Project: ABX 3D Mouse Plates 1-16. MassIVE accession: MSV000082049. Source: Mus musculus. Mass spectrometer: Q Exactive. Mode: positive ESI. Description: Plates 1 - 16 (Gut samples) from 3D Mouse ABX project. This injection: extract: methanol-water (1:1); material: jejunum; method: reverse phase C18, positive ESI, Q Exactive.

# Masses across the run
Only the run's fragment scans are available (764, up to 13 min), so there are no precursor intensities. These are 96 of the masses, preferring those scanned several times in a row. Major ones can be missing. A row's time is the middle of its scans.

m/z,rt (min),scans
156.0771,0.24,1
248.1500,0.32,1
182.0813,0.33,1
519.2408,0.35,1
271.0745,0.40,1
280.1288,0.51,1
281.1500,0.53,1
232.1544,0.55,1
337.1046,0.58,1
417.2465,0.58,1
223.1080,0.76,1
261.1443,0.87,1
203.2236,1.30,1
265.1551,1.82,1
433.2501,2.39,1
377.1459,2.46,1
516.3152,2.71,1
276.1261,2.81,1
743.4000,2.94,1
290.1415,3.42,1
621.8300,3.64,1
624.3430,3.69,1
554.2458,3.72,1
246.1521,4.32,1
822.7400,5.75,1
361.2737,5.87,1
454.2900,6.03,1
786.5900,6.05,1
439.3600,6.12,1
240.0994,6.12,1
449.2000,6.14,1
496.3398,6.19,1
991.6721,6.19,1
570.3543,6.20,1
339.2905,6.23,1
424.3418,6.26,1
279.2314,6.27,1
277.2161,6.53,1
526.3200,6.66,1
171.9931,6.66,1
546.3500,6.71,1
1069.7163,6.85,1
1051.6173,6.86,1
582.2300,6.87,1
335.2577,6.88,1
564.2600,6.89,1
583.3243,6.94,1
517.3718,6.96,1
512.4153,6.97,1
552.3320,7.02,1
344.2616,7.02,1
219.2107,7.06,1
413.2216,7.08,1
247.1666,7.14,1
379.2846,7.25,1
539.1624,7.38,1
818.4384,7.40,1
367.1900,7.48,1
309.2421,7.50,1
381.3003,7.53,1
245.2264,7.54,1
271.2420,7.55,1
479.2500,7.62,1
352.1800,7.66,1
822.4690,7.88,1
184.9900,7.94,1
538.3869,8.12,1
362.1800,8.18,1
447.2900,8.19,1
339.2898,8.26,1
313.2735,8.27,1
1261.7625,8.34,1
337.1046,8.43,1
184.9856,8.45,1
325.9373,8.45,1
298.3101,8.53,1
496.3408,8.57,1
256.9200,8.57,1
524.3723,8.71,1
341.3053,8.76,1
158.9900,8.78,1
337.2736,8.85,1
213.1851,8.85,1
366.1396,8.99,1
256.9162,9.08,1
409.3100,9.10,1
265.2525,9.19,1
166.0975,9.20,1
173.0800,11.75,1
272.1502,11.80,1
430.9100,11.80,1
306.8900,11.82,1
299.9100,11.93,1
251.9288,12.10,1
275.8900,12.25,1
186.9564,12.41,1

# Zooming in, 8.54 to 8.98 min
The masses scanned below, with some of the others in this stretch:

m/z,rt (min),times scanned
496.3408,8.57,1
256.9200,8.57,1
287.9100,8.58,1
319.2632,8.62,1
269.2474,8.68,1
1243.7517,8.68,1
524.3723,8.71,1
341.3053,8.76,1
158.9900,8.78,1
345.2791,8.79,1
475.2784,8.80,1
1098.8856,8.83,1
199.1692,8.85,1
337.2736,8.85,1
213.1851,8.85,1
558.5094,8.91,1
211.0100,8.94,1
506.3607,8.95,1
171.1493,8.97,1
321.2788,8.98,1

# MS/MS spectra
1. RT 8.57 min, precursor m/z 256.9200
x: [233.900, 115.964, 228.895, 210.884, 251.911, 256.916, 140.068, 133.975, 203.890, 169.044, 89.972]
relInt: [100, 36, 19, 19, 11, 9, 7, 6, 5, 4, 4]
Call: Reads as inorganic or metal-containing ion. Confidence 0.80.

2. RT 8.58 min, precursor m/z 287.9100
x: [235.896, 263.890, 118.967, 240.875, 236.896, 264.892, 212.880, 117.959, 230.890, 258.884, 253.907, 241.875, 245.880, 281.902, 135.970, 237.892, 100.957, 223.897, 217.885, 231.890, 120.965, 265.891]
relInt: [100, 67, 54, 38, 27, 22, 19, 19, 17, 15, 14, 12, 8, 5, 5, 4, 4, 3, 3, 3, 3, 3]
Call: Reads as inorganic or metal-containing ion. Confidence 0.80.

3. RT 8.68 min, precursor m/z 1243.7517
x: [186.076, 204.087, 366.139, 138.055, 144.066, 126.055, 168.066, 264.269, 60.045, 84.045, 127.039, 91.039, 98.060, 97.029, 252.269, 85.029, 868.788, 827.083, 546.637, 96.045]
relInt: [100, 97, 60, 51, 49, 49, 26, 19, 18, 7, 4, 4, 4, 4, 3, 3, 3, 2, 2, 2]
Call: Tentatively iGb4Cer t18:0/16:1, CCCCCCC=CCCCCCCCC(=O)NC(COC1OC(CO)C(OC2OC(CO)C(O)C(OC3OC(CO)C(O)C(OC4OC(CO)C(O)C(O)C4NC(C)=O)C3O)C2O)C(O)C1O)C(O)C(O)CCCCCCCCCCCCCC or a related isomer (C60H110N2O24, [M+H]+). Confidence 0.52. Likely class: Sphingolipids.
Assigned peaks:
- 60.045 = C2H6NO+
- 84.045 = C4H6NO+
- 126.055 = C6H8NO2+
- 138.055 = C7H8NO2+
- 144.066 = C6H10NO3+
- 168.066 = C8H10NO3+
- 186.076 = C8H12NO4+
- 204.087 = C8H14NO5+
- 264.269 = C18H34N+
- 366.139 = C14H24NO10+

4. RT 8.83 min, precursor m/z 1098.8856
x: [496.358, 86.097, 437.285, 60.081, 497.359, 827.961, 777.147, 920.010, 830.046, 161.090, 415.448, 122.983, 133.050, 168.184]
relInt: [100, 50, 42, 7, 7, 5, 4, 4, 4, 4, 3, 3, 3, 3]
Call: Fragments with one fitting formula: 86.097 C5H12N+, 60.081 C3H10N+. Often a marker: 86.097 (leucine or isoleucine immonium); isomers are possible.

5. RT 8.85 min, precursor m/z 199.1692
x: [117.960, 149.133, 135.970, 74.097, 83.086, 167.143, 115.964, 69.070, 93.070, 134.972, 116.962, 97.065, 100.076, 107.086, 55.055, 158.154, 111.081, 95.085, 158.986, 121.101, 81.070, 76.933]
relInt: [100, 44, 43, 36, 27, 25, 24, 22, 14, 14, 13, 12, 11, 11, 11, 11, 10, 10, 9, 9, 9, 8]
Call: Likely formula C12H22O2 ([M+H]+, ion C12H23O2+). Some main peaks are unassigned, so the spectrum may be mixed.

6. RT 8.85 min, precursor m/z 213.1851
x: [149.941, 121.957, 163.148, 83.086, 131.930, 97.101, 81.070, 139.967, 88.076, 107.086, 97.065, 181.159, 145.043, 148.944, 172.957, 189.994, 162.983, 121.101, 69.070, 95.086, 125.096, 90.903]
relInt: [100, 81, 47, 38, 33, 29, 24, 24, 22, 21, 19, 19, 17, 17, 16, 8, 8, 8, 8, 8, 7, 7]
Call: Ion formula C13H25O2+; adduct and structure open. Some main peaks are unassigned, so the spectrum may be mixed.

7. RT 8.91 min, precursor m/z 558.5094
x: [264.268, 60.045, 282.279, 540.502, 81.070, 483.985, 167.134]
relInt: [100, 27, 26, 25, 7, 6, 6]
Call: Likely the lipid Cer 33:0;O4 (C33H67NO5, [M+H]+). Confidence 0.72.
Assigned peaks:
- 60.045 = C2H6NO+
- 81.070 = C6H9+
- 264.268 = C18H34N+
- 282.279 = C18H36NO+
- 540.502 = C33H66NO4+ (loss of H2O)

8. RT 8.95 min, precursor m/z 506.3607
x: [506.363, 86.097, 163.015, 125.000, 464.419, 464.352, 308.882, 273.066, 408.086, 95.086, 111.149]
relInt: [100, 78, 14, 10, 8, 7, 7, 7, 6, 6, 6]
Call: Ion formula probably C26H53NO6P+. Confidence 0.76.
Assigned peaks:
- 86.097 = C5H12N+
- 95.086 = C7H11+
- 125.000 = C2H6O4P+
- 163.015 = C5H8O4P+
- 464.352 = C24H51NO5P+ (loss of C2H2O)
- 506.363 = C26H53NO6P+ (precursor)

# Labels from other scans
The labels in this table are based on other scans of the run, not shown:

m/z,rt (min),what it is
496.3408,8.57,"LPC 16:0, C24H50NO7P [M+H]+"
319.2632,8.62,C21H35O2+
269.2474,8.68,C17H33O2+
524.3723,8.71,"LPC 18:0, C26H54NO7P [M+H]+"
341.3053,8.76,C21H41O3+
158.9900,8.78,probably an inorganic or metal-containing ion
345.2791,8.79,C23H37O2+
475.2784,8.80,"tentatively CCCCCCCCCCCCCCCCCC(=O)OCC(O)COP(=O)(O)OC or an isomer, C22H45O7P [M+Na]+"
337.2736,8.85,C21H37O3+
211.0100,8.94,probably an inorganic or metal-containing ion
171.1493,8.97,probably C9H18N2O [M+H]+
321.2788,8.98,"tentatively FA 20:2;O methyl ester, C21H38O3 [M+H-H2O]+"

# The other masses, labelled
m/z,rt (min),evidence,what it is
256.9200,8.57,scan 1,probably an inorganic or metal-containing ion
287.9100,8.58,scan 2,probably an inorganic or metal-containing ion
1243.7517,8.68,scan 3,"tentatively iGb4Cer t18:0/16:1 or an isomer, C60H110N2O24 [M+H]+"
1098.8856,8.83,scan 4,unassigned
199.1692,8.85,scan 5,probably C12H22O2 [M+H]+ (the spectrum may be mixed)
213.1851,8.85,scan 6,probably C13H25O2+ (the spectrum may be mixed)
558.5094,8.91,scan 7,"likely Cer 33:0;O4, C33H67NO5 [M+H]+"
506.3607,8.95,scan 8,tentatively C26H53NO6P+